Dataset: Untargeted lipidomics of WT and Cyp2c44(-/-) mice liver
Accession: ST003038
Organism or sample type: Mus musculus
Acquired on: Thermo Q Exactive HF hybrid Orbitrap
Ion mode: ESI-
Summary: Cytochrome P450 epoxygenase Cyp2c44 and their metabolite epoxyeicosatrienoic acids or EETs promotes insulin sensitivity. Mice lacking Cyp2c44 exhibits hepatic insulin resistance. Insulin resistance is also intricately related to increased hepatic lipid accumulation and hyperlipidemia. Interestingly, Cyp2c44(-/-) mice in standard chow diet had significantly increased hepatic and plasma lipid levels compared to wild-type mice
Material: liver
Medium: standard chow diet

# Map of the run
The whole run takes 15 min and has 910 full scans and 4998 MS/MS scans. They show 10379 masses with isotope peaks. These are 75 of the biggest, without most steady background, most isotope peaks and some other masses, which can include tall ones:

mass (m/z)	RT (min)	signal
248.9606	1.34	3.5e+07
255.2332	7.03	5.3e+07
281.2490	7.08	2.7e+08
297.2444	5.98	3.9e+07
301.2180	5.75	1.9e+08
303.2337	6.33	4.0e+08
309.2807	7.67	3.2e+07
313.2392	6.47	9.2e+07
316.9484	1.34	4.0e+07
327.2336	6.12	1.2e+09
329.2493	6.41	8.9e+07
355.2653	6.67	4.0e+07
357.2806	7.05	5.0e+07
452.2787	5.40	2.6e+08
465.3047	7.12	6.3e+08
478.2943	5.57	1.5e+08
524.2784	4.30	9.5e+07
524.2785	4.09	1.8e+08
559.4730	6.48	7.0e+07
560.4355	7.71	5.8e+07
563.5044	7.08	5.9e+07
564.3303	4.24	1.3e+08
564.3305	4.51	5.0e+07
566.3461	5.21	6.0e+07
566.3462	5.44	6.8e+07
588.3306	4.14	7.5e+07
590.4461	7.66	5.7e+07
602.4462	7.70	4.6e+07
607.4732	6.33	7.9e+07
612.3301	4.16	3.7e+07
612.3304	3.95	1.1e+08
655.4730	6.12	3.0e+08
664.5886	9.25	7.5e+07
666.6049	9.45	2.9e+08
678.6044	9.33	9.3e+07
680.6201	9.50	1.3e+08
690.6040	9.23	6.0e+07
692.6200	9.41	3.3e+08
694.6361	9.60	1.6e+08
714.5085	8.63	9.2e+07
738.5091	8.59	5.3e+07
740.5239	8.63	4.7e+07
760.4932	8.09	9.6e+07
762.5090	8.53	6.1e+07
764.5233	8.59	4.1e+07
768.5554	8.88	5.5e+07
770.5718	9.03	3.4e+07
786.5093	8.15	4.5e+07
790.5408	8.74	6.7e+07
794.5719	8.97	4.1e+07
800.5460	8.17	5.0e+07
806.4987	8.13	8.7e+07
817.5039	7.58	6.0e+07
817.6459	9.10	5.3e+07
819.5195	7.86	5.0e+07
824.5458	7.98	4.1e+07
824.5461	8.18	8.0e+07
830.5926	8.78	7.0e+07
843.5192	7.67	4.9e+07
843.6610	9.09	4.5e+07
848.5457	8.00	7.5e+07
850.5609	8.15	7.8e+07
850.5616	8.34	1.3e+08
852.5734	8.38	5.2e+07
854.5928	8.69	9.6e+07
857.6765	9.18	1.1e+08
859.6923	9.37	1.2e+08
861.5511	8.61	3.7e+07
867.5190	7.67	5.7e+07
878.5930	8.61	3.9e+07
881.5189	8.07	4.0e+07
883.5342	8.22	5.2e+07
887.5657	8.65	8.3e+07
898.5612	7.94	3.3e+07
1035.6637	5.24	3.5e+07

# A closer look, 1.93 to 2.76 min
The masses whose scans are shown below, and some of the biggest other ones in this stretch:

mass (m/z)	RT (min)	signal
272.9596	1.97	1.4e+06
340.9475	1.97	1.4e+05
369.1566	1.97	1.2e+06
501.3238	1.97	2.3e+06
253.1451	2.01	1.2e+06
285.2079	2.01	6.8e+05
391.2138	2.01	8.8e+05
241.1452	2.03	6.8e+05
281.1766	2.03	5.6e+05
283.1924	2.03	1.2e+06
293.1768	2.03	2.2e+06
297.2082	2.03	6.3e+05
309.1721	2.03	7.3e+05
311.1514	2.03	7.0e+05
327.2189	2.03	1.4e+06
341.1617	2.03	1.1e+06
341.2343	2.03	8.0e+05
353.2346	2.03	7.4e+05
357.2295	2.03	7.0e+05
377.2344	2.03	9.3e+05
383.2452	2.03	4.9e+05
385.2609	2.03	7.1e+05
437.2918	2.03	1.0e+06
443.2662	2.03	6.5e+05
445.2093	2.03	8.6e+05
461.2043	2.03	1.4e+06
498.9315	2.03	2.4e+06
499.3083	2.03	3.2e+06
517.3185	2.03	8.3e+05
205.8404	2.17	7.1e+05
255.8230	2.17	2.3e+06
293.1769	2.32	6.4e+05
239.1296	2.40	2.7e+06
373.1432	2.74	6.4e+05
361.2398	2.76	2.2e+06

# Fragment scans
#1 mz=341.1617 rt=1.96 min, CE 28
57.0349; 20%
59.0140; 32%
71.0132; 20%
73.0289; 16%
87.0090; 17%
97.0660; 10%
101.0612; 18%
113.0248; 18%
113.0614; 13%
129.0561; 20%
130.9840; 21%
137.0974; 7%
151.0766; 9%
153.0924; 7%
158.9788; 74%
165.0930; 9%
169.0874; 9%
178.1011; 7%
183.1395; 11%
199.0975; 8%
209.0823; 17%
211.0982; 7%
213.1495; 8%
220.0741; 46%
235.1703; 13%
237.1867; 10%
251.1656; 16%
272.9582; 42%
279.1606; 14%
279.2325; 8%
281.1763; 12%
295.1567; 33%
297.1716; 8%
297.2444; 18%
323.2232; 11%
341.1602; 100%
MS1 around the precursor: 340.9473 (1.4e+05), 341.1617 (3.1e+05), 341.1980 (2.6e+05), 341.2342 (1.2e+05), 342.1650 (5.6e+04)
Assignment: Composition C17H25O7-; not identified further. A better scan would help confirm this. Estimated probability 0.96. The spectrum may be mixed.
Peak assignments: 341.1602 = C17H25O7- precursor; 297.1716 = C16H25O5- loss of CO2; 295.1567 = C16H23O5- loss of CH2O2; 279.1606 = C16H23O4- loss of CH2O3; 251.1656 = C15H23O3- loss of C2H2O4; 235.1703 = C15H23O2-; 220.0741 = C12H12O4-•; 213.1495 = C12H21O3-; 211.0982 = C11H15O4-; 209.0823 = C11H13O4-; 199.0975 = C10H15O4-; 183.1395 = C11H19O2-; 178.1011 = C11H14O2-•; 169.0874 = C9H13O3-; 165.0930 = C10H13O2-; 153.0924 = C9H13O2-; 151.0766 = C9H11O2-; 137.0974 = C9H13O-; 129.0561 = C6H9O3-; 113.0614 = C6H9O2-; 113.0248 = C5H5O3-; 101.0612 = C5H9O2-; 97.0660 = C6H9O-; 87.0090 = C3H3O3-; 73.0289 = C3H5O2-; 71.0132 = C3H3O2-; 59.0140 = C2H3O2-; 57.0349 = C3H5O-

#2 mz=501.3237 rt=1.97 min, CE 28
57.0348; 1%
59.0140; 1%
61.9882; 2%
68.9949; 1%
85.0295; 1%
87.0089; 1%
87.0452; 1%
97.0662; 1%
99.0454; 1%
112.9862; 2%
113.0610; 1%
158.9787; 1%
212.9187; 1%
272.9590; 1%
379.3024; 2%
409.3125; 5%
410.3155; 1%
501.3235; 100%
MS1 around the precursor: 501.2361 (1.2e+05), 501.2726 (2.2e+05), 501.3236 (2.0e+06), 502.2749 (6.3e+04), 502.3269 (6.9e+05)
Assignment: Ion formula probably C30H45O6-. A better scan would help confirm this. Estimated probability 0.88.
Peak assignments: 501.3235 = C30H45O6- precursor; 409.3125 = C28H41O2- loss of C2H4O4; 379.3024 = C27H39O-; 113.0610 = C6H9O2-; 99.0454 = C5H7O2-; 97.0662 = C6H9O-; 87.0452 = C4H7O2-; 87.0089 = C3H3O3-; 85.0295 = C4H5O2-; 59.0140 = C2H3O2-; 57.0348 = C3H5O-

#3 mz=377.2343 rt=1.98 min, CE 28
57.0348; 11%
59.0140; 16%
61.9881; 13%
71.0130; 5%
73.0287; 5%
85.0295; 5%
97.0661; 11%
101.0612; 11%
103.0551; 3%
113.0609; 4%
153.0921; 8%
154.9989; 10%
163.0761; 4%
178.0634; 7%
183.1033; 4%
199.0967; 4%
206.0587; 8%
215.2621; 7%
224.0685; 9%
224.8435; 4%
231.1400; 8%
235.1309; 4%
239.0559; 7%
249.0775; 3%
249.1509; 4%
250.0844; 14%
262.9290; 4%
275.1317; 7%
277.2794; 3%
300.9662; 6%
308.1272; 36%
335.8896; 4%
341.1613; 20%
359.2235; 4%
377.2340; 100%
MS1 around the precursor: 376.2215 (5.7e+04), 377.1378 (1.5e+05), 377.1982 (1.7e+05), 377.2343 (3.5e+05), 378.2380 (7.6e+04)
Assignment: Ion formula probably C22H33O5-. Estimated probability 0.80. The spectrum may be mixed.
Peak assignments: 377.2340 = C22H33O5- precursor; 359.2235 = C22H31O4- loss of H2O; 250.0844 = C13H14O5-•; 249.1509 = C15H21O3-; 249.0775 = C13H13O5-; 231.1400 = C15H19O2-; 224.0685 = C11H12O5-•; 206.0587 = C11H10O4-•; 183.1033 = C10H15O3-; 178.0634 = C10H10O3-•; 163.0761 = C10H11O2-; 153.0921 = C9H13O2-; 113.0609 = C6H9O2-; 103.0551 = C8H7-; 101.0612 = C5H9O2-; 97.0661 = C6H9O-; 85.0295 = C4H5O2-; 73.0287 = C3H5O2-; 59.0140 = C2H3O2-; 57.0348 = C3H5O-

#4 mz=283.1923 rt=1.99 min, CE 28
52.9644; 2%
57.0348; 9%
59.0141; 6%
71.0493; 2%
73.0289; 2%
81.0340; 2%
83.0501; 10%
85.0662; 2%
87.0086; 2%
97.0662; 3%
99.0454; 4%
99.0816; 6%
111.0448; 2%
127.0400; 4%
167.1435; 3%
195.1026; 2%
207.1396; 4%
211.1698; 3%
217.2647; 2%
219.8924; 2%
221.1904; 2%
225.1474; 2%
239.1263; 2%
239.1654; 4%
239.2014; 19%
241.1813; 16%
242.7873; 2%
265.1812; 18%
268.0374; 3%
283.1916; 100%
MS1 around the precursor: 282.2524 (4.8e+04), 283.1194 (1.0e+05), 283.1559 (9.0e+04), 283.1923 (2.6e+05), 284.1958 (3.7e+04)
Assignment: Likely formula C16H28O4 ([M-H]-, ion C16H27O4-). Estimated probability 0.82. The spectrum may be mixed.
Peak assignments: 283.1916 = C16H27O4- precursor; 265.1812 = C16H25O3- loss of H2O; 241.1813 = C14H25O3- loss of C2H2O; 239.2014 = C15H27O2- loss of CO2; 239.1654 = C14H23O3- loss of C2H4O; 211.1698 = C13H23O2- loss of C3H4O2; 207.1396 = C13H19O2- loss of C3H8O2; 195.1026 = C11H15O3- loss of C5H12O; 167.1435 = C11H19O-; 127.0400 = C6H7O3-; 111.0448 = C6H7O2-; 99.0816 = C6H11O-; 99.0454 = C5H7O2-; 97.0662 = C6H9O-; 87.0086 = C3H3O3-; 85.0662 = C5H9O-; 83.0501 = C5H7O-; 81.0340 = C5H5O-; 73.0289 = C3H5O2-; 59.0141 = C2H3O2-; 57.0348 = C3H5O-

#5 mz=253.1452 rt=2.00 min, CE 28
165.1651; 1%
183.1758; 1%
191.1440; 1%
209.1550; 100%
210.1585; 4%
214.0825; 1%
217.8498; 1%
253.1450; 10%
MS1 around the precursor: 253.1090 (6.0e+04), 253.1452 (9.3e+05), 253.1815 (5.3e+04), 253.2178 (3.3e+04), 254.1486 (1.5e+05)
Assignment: Composition C14H21O4-; not identified further. Estimated probability 1.00.
Peak assignments: 253.1450 = C14H21O4- precursor; 209.1550 = C13H21O2- loss of CO2

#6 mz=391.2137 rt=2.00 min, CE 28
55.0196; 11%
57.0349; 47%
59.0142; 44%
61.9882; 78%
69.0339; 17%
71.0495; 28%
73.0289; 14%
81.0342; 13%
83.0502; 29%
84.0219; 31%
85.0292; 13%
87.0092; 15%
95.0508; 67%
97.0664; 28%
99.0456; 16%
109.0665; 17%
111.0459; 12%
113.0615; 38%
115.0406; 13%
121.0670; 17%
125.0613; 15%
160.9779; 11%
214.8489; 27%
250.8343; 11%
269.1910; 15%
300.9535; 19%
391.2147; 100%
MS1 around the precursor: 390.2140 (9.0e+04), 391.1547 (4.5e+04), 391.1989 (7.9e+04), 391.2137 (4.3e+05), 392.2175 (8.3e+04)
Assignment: Ion formula probably C22H31O6-. Estimated probability 0.76.
Peak assignments: 391.2147 = C22H31O6- precursor; 269.1910 = C19H25O-; 125.0613 = C7H9O2-; 121.0670 = C8H9O-; 115.0406 = C5H7O3-; 113.0615 = C6H9O2-; 111.0459 = C6H7O2-; 109.0665 = C7H9O-; 99.0456 = C5H7O2-; 97.0664 = C6H9O-; 95.0508 = C6H7O-; 87.0092 = C3H3O3-; 85.0292 = C4H5O2-; 83.0502 = C5H7O-; 81.0342 = C5H5O-; 73.0289 = C3H5O2-; 71.0495 = C4H7O-; 69.0339 = C4H5O-; 59.0142 = C2H3O2-; 57.0349 = C3H5O-; 55.0196 = C3H3O-

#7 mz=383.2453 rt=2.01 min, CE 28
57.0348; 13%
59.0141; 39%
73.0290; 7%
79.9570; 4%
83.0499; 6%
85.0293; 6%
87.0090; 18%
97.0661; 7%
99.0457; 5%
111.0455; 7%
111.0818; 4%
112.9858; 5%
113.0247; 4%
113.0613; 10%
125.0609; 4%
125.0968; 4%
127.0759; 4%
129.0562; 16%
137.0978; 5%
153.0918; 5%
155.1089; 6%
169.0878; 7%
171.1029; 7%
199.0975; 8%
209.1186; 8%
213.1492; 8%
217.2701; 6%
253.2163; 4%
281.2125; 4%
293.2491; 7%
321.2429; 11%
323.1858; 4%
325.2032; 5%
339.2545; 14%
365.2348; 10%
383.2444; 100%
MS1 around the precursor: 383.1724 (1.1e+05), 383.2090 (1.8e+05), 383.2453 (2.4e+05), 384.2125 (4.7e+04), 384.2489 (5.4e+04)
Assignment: Ion formula probably C21H35O6-. Estimated probability 0.76. The spectrum may be mixed.
Peak assignments: 383.2444 = C21H35O6- precursor; 365.2348 = C21H33O5- loss of H2O; 339.2545 = C20H35O4- loss of CO2; 325.2032 = C18H29O5- loss of C3H6O; 323.1858 = C18H27O5- loss of C3H8O; 321.2429 = C20H33O3- loss of CH2O3; 293.2491 = C19H33O2- loss of C2H2O4; 281.2125 = C17H29O3-; 213.1492 = C12H21O3-; 209.1186 = C12H17O3-; 199.0975 = C10H15O4-; 171.1029 = C9H15O3-; 169.0878 = C9H13O3-; 155.1089 = C9H15O2-; 153.0918 = C9H13O2-; 137.0978 = C9H13O-; 129.0562 = C6H9O3-; 127.0759 = C7H11O2-; 125.0968 = C8H13O-; 125.0609 = C7H9O2-; 113.0613 = C6H9O2-; 113.0247 = C5H5O3-; 111.0818 = C7H11O-; 111.0455 = C6H7O2-; 99.0457 = C5H7O2-; 97.0661 = C6H9O-; 87.0090 = C3H3O3-; 85.0293 = C4H5O2-; 83.0499 = C5H7O-; 73.0290 = C3H5O2-; 59.0141 = C2H3O2-; 57.0348 = C3H5O-

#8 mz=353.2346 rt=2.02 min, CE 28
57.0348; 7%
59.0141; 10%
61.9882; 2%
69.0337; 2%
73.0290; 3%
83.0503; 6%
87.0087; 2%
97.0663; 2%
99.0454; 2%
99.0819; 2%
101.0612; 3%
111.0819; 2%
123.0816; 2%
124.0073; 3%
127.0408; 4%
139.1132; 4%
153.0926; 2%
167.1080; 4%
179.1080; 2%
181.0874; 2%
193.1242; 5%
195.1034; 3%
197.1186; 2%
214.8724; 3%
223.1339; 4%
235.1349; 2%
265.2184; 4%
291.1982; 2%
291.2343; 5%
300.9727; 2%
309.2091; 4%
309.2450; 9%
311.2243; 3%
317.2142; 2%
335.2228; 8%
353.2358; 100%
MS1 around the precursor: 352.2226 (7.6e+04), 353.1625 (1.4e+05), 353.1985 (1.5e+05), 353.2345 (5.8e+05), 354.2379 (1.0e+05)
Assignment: Composition C20H33O5-; not identified further. Estimated probability 0.95.
Peak assignments: 353.2358 = C20H33O5- precursor; 335.2228 = C20H31O4- loss of H2O; 311.2243 = C18H31O4- loss of C2H2O; 309.2450 = C19H33O3- loss of CO2; 291.2343 = C19H31O2- loss of CH2O3; 265.2184 = C17H29O2- loss of C3H4O3; 235.1349 = C14H19O3-; 223.1339 = C13H19O3-; 197.1186 = C11H17O3-; 195.1034 = C11H15O3-; 193.1242 = C12H17O2-; 181.0874 = C10H13O3-; 179.1080 = C11H15O2-; 167.1080 = C10H15O2-; 153.0926 = C9H13O2-; 139.1132 = C9H15O-; 127.0408 = C6H7O3-; 123.0816 = C8H11O-; 111.0819 = C7H11O-; 101.0612 = C5H9O2-; 99.0819 = C6H11O-; 99.0454 = C5H7O2-; 97.0663 = C6H9O-; 87.0087 = C3H3O3-; 83.0503 = C5H7O-; 73.0290 = C3H5O2-; 69.0337 = C4H5O-; 59.0141 = C2H3O2-; 57.0348 = C3H5O-

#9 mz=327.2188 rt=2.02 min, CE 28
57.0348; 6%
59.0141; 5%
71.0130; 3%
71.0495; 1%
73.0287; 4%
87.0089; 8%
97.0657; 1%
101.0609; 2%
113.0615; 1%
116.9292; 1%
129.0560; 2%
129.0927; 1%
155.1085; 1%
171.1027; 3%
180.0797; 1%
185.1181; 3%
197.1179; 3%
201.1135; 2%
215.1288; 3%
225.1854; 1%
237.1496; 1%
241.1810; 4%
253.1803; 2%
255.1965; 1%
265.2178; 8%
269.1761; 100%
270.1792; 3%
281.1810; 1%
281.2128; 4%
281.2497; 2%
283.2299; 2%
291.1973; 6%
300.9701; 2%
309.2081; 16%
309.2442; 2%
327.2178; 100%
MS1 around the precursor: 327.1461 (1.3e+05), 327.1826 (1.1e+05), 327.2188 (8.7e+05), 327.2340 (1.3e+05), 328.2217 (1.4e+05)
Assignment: Ion formula probably C18H31O5-. Estimated probability 0.76.
Peak assignments: 327.2178 = C18H31O5- precursor; 309.2081 = C18H29O4- loss of H2O; 291.1973 = C18H27O3- loss of 2 H2O; 269.1761 = C15H25O4- loss of C3H6O; 265.2178 = C17H29O2- loss of CH2O3; 87.0089 = C3H3O3-; 73.0287 = C3H5O2-; 59.0141 = C2H3O2-; 57.0348 = C3H5O-

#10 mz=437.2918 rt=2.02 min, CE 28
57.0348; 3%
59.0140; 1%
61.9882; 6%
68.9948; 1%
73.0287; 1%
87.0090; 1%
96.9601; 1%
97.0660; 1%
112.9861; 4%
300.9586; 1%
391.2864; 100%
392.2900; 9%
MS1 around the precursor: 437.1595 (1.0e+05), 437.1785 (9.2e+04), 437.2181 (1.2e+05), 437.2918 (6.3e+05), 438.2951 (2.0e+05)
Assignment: Composition C25H41O6-; not identified further. Estimated probability 0.96.
Peak assignments: 391.2864 = C24H39O4- loss of CH2O2

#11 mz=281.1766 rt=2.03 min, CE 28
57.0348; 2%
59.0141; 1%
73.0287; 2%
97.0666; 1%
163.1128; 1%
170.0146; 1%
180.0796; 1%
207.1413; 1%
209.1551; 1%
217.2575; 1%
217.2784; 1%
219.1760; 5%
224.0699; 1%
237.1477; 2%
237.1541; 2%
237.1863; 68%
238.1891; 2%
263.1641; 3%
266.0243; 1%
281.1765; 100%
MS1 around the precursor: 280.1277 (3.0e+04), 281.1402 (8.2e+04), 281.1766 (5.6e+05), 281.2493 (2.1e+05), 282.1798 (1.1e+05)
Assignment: Likely formula C16H26O4 ([M-H]-, ion C16H25O4-). Estimated probability 0.96.
Peak assignments: 281.1765 = C16H25O4- precursor; 237.1863 = C15H25O2- loss of CO2; 219.1760 = C15H23O- loss of CH2O3

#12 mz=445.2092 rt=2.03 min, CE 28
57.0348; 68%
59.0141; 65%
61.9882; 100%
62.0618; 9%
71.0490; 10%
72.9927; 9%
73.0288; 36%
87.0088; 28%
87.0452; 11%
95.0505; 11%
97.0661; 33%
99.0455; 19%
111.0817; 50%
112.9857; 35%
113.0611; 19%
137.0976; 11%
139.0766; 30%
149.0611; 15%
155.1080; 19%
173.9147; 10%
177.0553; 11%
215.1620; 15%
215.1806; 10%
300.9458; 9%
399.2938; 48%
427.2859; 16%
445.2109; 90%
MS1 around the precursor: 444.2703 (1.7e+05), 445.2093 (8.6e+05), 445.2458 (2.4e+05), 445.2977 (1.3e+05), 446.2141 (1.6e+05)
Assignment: Low-mass fragments fit 155.1080 C9H15O2-, 137.0976 C9H13O-, 113.0611 C6H9O2-, 111.0817 C7H11O-, 99.0455 C5H7O2-, 97.0661 C6H9O-, 95.0505 C6H7O-, 87.0452 C4H7O2-, 87.0088 C3H3O3-, 72.9927 C2HO3-, 62.0618 C2H8NO-, 59.0141 C2H3O2-, 57.0348 C3H5O-.

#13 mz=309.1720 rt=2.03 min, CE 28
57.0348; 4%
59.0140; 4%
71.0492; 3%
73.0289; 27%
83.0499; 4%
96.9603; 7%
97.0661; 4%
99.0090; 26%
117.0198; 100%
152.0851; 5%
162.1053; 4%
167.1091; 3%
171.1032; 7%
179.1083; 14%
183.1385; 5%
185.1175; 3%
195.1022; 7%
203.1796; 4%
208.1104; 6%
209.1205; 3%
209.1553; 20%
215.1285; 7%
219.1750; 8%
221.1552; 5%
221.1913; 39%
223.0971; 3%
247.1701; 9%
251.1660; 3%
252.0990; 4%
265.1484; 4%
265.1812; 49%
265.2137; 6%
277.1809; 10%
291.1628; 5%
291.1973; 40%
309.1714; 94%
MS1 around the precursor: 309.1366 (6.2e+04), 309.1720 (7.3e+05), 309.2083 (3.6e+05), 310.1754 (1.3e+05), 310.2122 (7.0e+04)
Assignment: Ion formula probably C17H25O5-. Estimated probability 0.79.
Peak assignments: 309.1714 = C17H25O5- precursor; 265.1812 = C16H25O3- loss of CO2; 247.1701 = C16H23O2- loss of CH2O3; 221.1913 = C15H25O- loss of C2O4; 221.1552 = C14H21O2- loss of C3H4O3; 219.1750 = C15H23O- loss of C2H2O4; 215.1285 = C11H19O4- loss of C6H6O; 209.1553 = C13H21O2-; 195.1022 = C11H15O3-; 183.1385 = C11H19O2-; 179.1083 = C11H15O2-; 171.1032 = C9H15O3-; 117.0198 = C4H5O4-; 99.0090 = C4H3O3-; 73.0289 = C3H5O2-; 59.0140 = C2H3O2-; 57.0348 = C3H5O-

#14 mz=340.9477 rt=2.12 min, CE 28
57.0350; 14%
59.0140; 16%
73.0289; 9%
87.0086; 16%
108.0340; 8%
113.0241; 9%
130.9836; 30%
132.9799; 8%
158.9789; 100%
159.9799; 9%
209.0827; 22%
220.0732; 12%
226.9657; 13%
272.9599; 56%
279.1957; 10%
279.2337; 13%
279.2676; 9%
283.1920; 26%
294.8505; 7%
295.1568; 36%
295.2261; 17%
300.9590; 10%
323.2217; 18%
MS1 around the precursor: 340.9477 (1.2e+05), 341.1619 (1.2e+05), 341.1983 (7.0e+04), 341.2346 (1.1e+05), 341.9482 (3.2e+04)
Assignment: Low-mass fragments fit 113.0241 C5H5O3-, 87.0086 C3H3O3-, 59.0140 C2H3O2-, 57.0350 C3H5O-. The spectrum may be mixed.

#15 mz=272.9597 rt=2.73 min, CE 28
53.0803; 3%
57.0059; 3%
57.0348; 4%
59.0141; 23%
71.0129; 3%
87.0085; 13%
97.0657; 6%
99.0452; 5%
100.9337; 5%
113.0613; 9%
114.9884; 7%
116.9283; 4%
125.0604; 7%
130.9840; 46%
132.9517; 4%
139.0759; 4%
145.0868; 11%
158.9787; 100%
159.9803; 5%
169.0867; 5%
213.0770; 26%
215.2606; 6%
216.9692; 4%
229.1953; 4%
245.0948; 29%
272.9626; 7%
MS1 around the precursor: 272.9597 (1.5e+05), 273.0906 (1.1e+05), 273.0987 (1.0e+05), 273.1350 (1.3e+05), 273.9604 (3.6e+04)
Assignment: Low-mass fragments fit 59.0141 C2H3O2-. The spectrum may be mixed.

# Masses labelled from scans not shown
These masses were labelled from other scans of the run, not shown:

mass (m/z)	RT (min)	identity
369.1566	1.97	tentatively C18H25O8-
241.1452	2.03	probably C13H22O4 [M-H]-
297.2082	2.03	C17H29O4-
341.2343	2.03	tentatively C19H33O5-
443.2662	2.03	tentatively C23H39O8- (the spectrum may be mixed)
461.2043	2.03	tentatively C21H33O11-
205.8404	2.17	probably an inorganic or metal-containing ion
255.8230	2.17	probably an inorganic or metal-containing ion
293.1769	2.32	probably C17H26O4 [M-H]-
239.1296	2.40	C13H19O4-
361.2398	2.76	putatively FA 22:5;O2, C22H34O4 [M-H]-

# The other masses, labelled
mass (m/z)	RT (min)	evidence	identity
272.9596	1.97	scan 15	unknown
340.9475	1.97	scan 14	unknown
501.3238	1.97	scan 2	tentatively C30H45O6-
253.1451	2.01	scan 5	C14H21O4-
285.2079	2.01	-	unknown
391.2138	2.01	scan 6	tentatively C22H31O6-
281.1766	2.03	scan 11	probably C16H26O4 [M-H]-
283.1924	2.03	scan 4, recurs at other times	probably C16H28O4 [M-H]- (the spectrum may be mixed) (perhaps background, or a peak's tail)
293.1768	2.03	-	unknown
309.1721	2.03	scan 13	tentatively C17H25O5-
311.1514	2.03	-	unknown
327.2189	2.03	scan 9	tentatively C18H31O5-
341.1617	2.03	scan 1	probably C17H25O7- (the spectrum may be mixed)
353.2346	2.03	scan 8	C20H33O5-
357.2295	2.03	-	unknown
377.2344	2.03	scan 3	tentatively C22H33O5- (the spectrum may be mixed)
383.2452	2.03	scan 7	tentatively C21H35O6- (the spectrum may be mixed)
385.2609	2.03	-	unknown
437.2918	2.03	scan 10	C25H41O6-
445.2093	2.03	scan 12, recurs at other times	unknown (perhaps background, or a peak's tail)
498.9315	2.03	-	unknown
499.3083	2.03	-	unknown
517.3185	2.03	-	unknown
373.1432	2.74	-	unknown